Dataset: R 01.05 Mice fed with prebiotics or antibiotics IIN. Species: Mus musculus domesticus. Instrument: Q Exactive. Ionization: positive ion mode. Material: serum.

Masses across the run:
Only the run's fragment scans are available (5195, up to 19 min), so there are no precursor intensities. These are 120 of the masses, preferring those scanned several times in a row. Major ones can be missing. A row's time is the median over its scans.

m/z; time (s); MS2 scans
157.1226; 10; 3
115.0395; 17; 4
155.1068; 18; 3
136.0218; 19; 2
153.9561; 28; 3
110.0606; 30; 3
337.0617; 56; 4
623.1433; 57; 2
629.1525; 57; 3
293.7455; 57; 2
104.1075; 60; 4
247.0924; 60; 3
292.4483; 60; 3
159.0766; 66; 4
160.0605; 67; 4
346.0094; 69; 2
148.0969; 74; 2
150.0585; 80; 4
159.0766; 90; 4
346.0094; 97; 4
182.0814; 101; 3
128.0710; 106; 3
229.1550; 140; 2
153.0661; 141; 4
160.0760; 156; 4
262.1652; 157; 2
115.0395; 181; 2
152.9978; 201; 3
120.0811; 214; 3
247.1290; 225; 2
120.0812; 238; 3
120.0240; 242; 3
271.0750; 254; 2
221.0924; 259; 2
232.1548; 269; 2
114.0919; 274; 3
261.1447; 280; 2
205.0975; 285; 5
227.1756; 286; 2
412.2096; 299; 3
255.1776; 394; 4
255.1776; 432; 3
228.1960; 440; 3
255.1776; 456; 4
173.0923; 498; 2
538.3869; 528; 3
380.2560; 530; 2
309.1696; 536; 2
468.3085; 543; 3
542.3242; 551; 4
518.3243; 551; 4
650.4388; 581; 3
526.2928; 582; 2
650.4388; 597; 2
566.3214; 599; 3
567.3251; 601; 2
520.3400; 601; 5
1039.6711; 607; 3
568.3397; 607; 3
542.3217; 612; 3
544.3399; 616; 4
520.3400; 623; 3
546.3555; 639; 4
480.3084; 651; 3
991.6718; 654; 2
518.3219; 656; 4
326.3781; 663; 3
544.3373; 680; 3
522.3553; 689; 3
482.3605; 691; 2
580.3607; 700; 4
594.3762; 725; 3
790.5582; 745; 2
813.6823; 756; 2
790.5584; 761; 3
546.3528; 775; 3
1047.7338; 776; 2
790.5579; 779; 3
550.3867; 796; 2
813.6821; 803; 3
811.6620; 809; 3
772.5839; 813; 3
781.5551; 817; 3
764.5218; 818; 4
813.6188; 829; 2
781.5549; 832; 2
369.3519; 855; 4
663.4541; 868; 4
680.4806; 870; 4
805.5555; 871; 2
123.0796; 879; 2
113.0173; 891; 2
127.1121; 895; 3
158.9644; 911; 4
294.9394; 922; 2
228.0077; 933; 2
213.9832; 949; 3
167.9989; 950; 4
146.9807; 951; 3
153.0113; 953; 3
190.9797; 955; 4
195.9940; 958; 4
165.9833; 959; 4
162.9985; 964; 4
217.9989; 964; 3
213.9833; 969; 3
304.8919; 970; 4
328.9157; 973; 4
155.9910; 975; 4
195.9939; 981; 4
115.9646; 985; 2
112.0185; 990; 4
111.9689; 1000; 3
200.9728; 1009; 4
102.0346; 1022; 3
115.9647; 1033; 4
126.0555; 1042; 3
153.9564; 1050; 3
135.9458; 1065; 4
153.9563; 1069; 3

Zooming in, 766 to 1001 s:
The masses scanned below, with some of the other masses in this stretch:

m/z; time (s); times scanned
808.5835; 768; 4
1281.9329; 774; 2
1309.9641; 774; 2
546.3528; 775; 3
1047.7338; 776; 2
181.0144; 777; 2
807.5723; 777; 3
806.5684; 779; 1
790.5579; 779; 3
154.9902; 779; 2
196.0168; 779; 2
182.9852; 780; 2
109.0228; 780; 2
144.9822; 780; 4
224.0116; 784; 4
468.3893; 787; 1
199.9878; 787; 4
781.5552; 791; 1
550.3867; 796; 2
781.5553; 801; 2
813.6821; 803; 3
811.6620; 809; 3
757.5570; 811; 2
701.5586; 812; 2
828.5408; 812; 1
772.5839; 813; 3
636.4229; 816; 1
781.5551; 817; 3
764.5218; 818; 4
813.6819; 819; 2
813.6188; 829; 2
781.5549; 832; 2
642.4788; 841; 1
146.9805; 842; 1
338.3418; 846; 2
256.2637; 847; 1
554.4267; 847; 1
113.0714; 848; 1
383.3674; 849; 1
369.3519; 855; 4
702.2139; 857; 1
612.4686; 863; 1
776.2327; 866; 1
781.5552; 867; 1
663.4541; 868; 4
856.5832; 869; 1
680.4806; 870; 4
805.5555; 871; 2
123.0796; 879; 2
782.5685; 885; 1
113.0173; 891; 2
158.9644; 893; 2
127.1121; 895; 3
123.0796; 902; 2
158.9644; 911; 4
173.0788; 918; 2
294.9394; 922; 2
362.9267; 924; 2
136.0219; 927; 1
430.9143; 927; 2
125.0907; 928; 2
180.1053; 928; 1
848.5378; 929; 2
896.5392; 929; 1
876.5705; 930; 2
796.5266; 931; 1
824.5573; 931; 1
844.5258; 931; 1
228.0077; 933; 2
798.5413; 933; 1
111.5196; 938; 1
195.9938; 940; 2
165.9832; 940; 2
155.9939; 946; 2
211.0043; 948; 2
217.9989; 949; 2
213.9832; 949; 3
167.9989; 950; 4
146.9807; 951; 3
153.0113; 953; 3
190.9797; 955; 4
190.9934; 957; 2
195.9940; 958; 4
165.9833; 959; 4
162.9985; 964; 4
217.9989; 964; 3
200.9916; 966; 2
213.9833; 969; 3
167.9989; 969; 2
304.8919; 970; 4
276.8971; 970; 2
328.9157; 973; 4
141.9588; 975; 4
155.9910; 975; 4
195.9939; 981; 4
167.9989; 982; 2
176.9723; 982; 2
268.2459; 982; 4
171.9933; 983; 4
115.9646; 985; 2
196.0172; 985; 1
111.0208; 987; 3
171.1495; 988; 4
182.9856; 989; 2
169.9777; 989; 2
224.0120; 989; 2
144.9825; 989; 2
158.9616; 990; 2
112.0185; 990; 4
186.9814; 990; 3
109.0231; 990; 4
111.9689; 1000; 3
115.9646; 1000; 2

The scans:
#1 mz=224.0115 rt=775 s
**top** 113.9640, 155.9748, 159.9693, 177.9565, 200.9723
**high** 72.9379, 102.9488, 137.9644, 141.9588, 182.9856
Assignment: Reads as inorganic or metal-containing ion. Confidence 0.80.

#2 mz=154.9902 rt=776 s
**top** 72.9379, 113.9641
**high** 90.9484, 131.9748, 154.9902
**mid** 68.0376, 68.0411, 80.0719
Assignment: Reads as inorganic or metal-containing ion. Confidence 0.80.

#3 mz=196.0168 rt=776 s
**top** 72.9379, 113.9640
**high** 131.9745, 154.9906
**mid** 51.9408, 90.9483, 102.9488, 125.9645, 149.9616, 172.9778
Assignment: Reads as inorganic or metal-containing ion. Confidence 0.80.

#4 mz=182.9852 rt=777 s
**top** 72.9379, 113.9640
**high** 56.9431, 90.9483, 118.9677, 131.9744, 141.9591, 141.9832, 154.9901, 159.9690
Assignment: Reads as inorganic or metal-containing ion. Confidence 0.80.

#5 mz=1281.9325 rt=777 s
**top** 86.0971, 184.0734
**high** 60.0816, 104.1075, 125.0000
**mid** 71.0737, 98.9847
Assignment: Small ions: 104.1075 C5H14NO+, 86.0971 C5H12N+, 60.0816 C3H10N+. Often a marker: 104.1075 (choline); isomers are possible.

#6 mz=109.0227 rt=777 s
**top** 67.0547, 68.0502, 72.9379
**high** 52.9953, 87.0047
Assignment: Reads as inorganic or metal-containing ion. This scan alone may not settle the call. Confidence 0.78.

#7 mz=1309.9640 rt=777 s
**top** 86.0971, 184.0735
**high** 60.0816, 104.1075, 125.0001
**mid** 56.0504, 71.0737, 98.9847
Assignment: Small ions: 104.1075 C5H14NO+, 86.0971 C5H12N+, 60.0816 C3H10N+. Often a marker: 104.1075 (choline); isomers are possible.

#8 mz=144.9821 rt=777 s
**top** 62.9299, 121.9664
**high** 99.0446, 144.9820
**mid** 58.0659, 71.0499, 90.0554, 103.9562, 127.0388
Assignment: Reads as inorganic or metal-containing ion. Confidence 0.80.

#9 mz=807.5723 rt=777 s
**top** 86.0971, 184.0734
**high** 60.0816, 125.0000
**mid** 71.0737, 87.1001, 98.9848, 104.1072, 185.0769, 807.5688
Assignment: Likely the lipid PC 38:6 (C46H80NO8P, [M+H]+). What was isolated is the M+1 isotope of that ion. Confidence 0.76.

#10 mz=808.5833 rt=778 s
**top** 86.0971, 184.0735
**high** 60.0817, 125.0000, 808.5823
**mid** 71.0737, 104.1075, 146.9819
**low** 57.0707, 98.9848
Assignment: Ion formula probably C44H84NNaO8P+. Confidence 0.52. Class: Glycerophospholipids.
Peaks: m/z 60.0817 C3H10N+ | m/z 86.0971 C5H12N+ | m/z 104.1075 C5H14NO+ | m/z 146.9819 C2H5NaO4P+ | m/z 808.5823 C44H84NNaO8P+ precursor

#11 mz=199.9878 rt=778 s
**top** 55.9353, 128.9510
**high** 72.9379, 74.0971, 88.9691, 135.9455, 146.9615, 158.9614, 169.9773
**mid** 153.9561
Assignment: Reads as inorganic or metal-containing ion. Confidence 0.80.

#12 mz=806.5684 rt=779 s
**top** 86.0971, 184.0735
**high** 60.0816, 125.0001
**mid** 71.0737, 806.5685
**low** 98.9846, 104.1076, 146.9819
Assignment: Likely the lipid PC 38:6 (C46H80NO8P, [M+H]+). Confidence 0.81.
Peaks: m/z 60.0816 C3H10N+ | m/z 86.0971 C5H12N+ | m/z 125.0001 C2H6O4P+ | m/z 184.0735 C5H15NO4P+ | m/z 806.5685 C46H81NO8P+ precursor

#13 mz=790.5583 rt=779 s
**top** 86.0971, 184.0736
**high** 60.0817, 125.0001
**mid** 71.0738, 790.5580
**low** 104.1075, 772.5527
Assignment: Tentatively the lipid PC 34:2;O2 (C42H80NO10P, [M+H]+). Confidence 0.64.
Peaks: m/z 60.0817 C3H10N+ | m/z 86.0971 C5H12N+ | m/z 125.0001 C2H6O4P+ | m/z 184.0736 C5H15NO4P+ | m/z 790.5580 C42H81NO10P+ precursor

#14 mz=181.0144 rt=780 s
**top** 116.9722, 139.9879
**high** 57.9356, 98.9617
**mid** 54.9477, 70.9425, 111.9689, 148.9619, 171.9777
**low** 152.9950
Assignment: Reads as inorganic or metal-containing ion. Confidence 0.80.

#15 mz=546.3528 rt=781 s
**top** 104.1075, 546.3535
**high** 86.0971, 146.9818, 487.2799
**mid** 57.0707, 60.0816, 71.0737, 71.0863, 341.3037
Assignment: Likely formula C26H54NO7P ([M+Na]+, ion C26H54NNaO7P+). Confidence 0.98. Class: Glycerophospholipids.
Peaks: m/z 57.0707 C4H9+ | m/z 60.0816 C3H10N+ | m/z 71.0863 C5H11+ | m/z 86.0971 C5H12N+ | m/z 104.1075 C5H14NO+ | m/z 146.9818 C2H5NaO4P+ | m/z 487.2799 C23H45NaO7P+ loss of C3H9N | m/z 546.3535 C26H54NNaO7P+ precursor

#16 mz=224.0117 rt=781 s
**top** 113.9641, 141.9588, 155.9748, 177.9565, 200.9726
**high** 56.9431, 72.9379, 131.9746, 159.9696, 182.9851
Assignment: Reads as inorganic or metal-containing ion. Confidence 0.80.

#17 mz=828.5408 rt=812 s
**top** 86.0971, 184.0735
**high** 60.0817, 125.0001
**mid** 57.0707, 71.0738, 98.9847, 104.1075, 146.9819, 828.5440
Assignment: Likely the lipid PC 36:5;O3 (C44H78NO11P, [M+H]+). Confidence 0.78.
Peaks: m/z 57.0707 C4H9+ | m/z 60.0817 C3H10N+ | m/z 86.0971 C5H12N+ | m/z 98.9847 H4O4P+ | m/z 104.1075 C5H14NO+ | m/z 125.0001 C2H6O4P+ | m/z 184.0735 C5H15NO4P+ | m/z 828.5440 C44H79NO11P+ precursor

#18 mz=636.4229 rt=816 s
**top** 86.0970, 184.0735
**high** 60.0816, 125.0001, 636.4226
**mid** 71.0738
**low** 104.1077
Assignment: Composition C32H63NO9P+; not identified further. Confidence 0.99. Class: Glycerophospholipids.
Peaks: m/z 60.0816 C3H10N+ | m/z 86.0970 C5H12N+ | m/z 125.0001 C2H6O4P+ | m/z 184.0735 C5H15NO4P+ | m/z 636.4226 C32H63NO9P+ precursor

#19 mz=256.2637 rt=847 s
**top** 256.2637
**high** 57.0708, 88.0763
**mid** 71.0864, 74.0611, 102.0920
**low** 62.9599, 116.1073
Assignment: Putatively Palmitamide (C16H33NO, [M+H]+): C(CC)CCCCCCCCCCCCC(N)=O In shorthand, FA 16:0 amide. Branching and double-bond position are not determined by this spectrum. Compound class: Lipids and lipid-like molecules > Fatty Acyls.
Peaks: m/z 57.0708 C4H9+ loss of C12H25NO | m/z 71.0864 C5H11+ loss of C11H23NO | m/z 74.0611 C3H8NO+ loss of C13H26 | m/z 88.0763 C4H10NO+ loss of C12H24 | m/z 102.0920 C5H12NO+ loss of C11H22 | m/z 116.1073 C6H14NO+ loss of C10H20 | m/z 256.2637 C16H34NO+ precursor

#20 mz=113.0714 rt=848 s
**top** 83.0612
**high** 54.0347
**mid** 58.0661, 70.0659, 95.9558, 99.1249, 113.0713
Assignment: Likely formula C5H8N2O ([M+H]+, ion C5H9N2O+). Confidence 0.86.
Peaks: m/z 54.0347 C3H4N+ loss of C2H5NO | m/z 58.0661 C3H8N+ loss of C2HNO | m/z 70.0659 C4H8N+ loss of HNCO | m/z 83.0612 C4H7N2+ loss of CH2O | m/z 113.0713 C5H9N2O+ precursor
Ranked candidates for C5H8N2O [M+H]+: 2H-pyrimidin-1-ylmethanol, OCN1C=CC=NC1, p=0.27 | other, p=0.73

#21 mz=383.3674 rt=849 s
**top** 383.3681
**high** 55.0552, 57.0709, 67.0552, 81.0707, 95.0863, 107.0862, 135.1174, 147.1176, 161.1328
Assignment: Composition C28H47+; not identified further. Confidence 1.00. Class: Steroids and steroid derivatives.
Peaks: m/z 55.0552 C4H7+ | m/z 57.0709 C4H9+ | m/z 67.0552 C5H7+ | m/z 81.0707 C6H9+ | m/z 95.0863 C7H11+ | m/z 107.0862 C8H11+ | m/z 135.1174 C10H15+ | m/z 147.1176 C11H15+ | m/z 161.1328 C12H17+ | m/z 383.3681 C28H47+ precursor
Ranked candidates: Campesterol, CC(C)C(C)CCC(C)C1CCC2C3CC=C4CC(O)CCC4(C)C3CCC12C as [M+H-H2O]+, p=0.26 | 6alpha-hydroxycampestanol, CC(C)C(C)CCC(C)C1CCC2C3CC(O)C4CC(O)CCC4(C)C3CCC12C as [M+H-2H2O]+, p=0.04 | other, p=0.70

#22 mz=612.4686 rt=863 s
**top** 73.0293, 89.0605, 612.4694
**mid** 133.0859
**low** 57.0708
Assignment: Likely formula C31H62O10 ([M+NH4]+, ion C31H66NO10+). Confidence 0.96.
Peaks: m/z 73.0293 C3H5O2+ | m/z 89.0605 C4H9O2+ | m/z 133.0859 C6H13O3+ | m/z 612.4694 C31H66NO10+ precursor

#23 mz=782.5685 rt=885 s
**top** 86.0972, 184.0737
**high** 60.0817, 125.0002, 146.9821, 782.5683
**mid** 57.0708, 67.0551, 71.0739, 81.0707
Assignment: Composition C42H82NNaO8P+; not identified further. Confidence 0.95. Class: Glycerophospholipids.
Peaks: m/z 57.0708 C4H9+ | m/z 60.0817 C3H10N+ | m/z 67.0551 C5H7+ | m/z 81.0707 C6H9+ | m/z 86.0972 C5H12N+ | m/z 146.9821 C2H5NaO4P+ | m/z 782.5683 C42H82NNaO8P+ precursor

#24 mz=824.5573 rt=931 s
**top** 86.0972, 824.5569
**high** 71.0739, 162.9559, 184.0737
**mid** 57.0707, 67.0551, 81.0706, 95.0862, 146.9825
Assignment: Tentatively the lipid PC 36:2 (C44H84NO8P, [M+K]+). Another ion of the same compound would help confirm this. Confidence 0.58.
Peaks: m/z 57.0707 C4H9+ | m/z 67.0551 C5H7+ | m/z 81.0706 C6H9+ | m/z 86.0972 C5H12N+ | m/z 95.0862 C7H11+ | m/z 162.9559 C2H5KO4P+ | m/z 824.5569 C44H84KNO8P+ precursor

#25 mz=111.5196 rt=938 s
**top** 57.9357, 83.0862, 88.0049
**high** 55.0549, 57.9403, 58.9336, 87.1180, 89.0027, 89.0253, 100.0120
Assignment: No annotation.

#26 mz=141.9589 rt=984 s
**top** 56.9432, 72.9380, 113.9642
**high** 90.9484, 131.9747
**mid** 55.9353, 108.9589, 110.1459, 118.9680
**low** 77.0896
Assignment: Reads as inorganic or metal-containing ion. Confidence 0.80.

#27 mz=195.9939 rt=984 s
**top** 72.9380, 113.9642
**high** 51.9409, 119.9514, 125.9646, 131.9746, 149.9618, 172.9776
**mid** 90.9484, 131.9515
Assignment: Reads as inorganic or metal-containing ion. Confidence 0.80.

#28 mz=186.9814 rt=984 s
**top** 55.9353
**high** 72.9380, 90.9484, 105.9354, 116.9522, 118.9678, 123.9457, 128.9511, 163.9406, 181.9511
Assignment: Reads as inorganic or metal-containing ion. Confidence 0.80.

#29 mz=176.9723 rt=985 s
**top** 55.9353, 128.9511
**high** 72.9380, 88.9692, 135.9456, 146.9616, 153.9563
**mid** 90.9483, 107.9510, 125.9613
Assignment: Reads as inorganic or metal-containing ion. Confidence 0.80.

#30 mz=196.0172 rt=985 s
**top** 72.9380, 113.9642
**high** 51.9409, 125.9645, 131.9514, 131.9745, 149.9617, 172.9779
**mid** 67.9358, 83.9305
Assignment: Reads as inorganic or metal-containing ion. Confidence 0.80.

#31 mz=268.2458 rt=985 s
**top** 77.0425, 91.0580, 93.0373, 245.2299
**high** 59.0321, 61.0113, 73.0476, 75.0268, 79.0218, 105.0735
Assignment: Unknown.

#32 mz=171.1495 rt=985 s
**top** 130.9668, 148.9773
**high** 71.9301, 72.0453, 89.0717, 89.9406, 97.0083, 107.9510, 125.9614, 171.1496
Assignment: Ion formula probably C9H19N2O+. Some main peaks are unassigned, so the spectrum may be mixed.

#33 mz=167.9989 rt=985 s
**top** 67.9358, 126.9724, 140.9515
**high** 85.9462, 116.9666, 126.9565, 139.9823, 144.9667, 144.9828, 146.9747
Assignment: Reads as inorganic or metal-containing ion. Confidence 0.80.

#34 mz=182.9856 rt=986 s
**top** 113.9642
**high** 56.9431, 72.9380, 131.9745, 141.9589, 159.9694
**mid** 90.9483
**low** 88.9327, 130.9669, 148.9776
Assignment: Reads as inorganic or metal-containing ion. Confidence 0.80.

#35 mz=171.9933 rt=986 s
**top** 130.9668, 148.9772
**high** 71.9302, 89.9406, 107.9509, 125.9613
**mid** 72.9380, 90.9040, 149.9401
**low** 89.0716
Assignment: Reads as inorganic or metal-containing ion. Confidence 0.80.

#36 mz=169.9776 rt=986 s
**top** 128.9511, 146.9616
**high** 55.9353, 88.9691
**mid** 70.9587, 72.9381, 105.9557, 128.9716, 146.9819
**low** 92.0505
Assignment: Reads as inorganic or metal-containing ion. Confidence 0.80.

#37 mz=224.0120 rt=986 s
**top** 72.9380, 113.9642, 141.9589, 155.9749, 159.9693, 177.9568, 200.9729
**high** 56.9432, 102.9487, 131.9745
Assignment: Reads as inorganic or metal-containing ion. Confidence 0.80.

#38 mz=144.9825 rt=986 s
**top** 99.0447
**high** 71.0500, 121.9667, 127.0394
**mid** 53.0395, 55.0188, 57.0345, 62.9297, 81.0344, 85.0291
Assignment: Reads as inorganic or metal-containing ion. This scan alone may not settle the call. Confidence 0.77.

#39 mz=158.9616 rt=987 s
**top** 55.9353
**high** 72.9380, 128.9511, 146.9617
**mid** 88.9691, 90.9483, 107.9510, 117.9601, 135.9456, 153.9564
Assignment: Reads as salt cluster ion. Confidence 0.80.

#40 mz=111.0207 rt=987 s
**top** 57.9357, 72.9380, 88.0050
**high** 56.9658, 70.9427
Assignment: Reads as inorganic or metal-containing ion. Confidence 0.80.

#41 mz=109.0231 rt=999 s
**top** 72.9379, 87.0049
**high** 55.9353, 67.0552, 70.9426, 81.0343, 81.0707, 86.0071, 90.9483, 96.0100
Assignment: Unassigned.

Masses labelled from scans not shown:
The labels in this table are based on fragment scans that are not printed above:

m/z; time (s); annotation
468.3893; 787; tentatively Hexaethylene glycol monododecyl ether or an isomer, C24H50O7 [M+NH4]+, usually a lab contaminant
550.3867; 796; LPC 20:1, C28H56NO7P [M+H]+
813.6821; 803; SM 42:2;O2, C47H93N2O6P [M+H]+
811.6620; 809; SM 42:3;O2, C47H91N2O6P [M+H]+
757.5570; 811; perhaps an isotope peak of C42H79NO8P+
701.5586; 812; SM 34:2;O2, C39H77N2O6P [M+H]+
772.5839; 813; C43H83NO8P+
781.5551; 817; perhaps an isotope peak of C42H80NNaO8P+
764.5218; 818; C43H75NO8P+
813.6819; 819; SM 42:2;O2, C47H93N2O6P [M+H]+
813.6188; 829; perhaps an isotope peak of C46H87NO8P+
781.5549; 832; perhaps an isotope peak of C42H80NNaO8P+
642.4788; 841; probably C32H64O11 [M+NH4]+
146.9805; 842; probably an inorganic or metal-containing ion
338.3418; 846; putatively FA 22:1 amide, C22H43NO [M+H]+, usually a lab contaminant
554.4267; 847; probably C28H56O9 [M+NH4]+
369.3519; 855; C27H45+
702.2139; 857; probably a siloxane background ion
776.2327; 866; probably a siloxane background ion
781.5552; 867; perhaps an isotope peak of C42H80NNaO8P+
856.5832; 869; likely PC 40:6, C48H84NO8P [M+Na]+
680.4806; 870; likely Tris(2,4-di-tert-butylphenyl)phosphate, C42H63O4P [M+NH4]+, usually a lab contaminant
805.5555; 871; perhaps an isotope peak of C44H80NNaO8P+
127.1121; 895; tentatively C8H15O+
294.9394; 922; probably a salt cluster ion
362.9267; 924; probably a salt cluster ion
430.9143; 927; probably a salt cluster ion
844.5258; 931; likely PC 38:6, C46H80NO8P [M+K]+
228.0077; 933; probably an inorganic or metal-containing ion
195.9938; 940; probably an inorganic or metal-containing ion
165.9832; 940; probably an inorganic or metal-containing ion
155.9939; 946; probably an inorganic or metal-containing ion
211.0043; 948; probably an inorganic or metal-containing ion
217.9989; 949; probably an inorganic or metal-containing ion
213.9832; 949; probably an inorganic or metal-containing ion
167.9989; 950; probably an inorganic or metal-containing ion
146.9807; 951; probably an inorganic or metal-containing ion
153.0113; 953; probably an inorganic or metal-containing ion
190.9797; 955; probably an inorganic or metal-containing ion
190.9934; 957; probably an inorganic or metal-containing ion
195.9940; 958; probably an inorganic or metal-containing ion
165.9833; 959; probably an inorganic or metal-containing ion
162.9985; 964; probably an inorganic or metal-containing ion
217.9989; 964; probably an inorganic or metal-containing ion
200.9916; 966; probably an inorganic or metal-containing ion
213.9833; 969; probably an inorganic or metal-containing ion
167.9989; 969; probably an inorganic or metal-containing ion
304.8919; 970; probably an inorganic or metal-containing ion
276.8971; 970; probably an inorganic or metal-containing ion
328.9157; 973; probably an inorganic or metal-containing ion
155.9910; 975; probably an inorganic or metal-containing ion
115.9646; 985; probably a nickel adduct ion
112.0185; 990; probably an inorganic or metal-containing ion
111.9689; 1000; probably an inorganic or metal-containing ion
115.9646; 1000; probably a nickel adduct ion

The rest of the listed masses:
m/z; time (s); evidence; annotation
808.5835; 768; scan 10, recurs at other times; tentatively C44H84NNaO8P+ (perhaps background, or a peak's tail)
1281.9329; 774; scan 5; unknown
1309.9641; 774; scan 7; unknown
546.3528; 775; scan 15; probably C26H54NO7P [M+Na]+
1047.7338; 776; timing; probably [2M+H]+ of the molecule that gives 546.3528 (C26H54NO7P)
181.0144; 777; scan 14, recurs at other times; probably an inorganic or metal-containing ion (perhaps background, or a peak's tail)
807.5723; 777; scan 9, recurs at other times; perhaps an isotope peak of C46H81NO8P+ (perhaps background, or a peak's tail)
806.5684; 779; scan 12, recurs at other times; likely PC 38:6, C46H80NO8P [M+H]+ (perhaps background, or a peak's tail)
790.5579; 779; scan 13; tentatively PC 34:2;O2, C42H80NO10P [M+H]+
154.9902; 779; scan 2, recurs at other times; probably an inorganic or metal-containing ion (perhaps background, or a peak's tail)
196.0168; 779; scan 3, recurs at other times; probably an inorganic or metal-containing ion (perhaps background, or a peak's tail)
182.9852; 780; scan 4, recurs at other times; probably an inorganic or metal-containing ion (perhaps background, or a peak's tail)
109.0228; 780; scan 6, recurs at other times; probably an inorganic or metal-containing ion (perhaps background, or a peak's tail)
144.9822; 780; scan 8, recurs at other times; probably an inorganic or metal-containing ion (perhaps background, or a peak's tail)
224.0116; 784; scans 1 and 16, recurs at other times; probably an inorganic or metal-containing ion (perhaps background, or a peak's tail)
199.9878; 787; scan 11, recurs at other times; probably an inorganic or metal-containing ion (perhaps background, or a peak's tail)
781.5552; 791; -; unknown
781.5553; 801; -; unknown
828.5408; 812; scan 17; likely PC 36:5;O3, C44H78NO11P [M+H]+
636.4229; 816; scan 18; C32H63NO9P+
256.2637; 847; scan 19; putatively Palmitamide or an isomer, C16H33NO [M+H]+, usually a lab contaminant
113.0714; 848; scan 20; probably C5H8N2O [M+H]+
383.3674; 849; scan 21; C28H47+
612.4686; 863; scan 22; probably C31H62O10 [M+NH4]+
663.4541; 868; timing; probably [M+H]+ of the molecule that gives 680.4806 (likely Tris(2,4-di-tert-butylphenyl)phosphate), usually a lab contaminant
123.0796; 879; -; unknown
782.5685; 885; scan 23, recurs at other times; C42H82NNaO8P+ (perhaps background, or a peak's tail)
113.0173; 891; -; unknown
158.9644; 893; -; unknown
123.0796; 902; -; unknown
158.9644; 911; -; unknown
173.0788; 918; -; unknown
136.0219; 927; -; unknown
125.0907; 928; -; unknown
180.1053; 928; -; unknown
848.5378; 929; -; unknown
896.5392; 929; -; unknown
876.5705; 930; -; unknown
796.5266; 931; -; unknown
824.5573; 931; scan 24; tentatively PC 36:2, C44H84NO8P [M+K]+
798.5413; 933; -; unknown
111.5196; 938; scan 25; unknown
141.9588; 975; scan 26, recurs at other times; probably an inorganic or metal-containing ion (perhaps background, or a peak's tail)
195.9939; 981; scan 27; probably an inorganic or metal-containing ion
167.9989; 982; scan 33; probably an inorganic or metal-containing ion
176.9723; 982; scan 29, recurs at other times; probably an inorganic or metal-containing ion (perhaps background, or a peak's tail)
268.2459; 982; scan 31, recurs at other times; unknown (perhaps background, or a peak's tail)
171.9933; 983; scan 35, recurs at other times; probably an inorganic or metal-containing ion (perhaps background, or a peak's tail)
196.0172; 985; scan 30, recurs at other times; probably an inorganic or metal-containing ion (perhaps background, or a peak's tail)
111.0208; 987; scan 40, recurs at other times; probably an inorganic or metal-containing ion (perhaps background, or a peak's tail)
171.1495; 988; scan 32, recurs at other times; tentatively C9H19N2O+ (the spectrum may be mixed) (perhaps background, or a peak's tail)
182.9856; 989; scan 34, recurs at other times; probably an inorganic or metal-containing ion (perhaps background, or a peak's tail)
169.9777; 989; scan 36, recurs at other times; probably an inorganic or metal-containing ion (perhaps background, or a peak's tail)
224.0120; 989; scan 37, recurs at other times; probably an inorganic or metal-containing ion (perhaps background, or a peak's tail)
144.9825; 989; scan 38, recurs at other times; probably an inorganic or metal-containing ion (perhaps background, or a peak's tail)
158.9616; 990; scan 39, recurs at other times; probably a salt cluster ion (perhaps background, or a peak's tail)
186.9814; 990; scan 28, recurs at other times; probably an inorganic or metal-containing ion (perhaps background, or a peak's tail)
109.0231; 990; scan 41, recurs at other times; unknown (perhaps background, or a peak's tail)

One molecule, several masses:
- At 775 s, 2 masses probably come from one molecule, C26H54NO7P: 546.3528 [M+Na]+ and 1047.7338 [2M+H]+.
- At 870 s, 2 masses probably come from one molecule, likely Tris(2,4-di-tert-butylphenyl)phosphate (C42H63O4P), usually a lab contaminant: 680.4806 [M+NH4]+ and 663.4541 [M+H]+.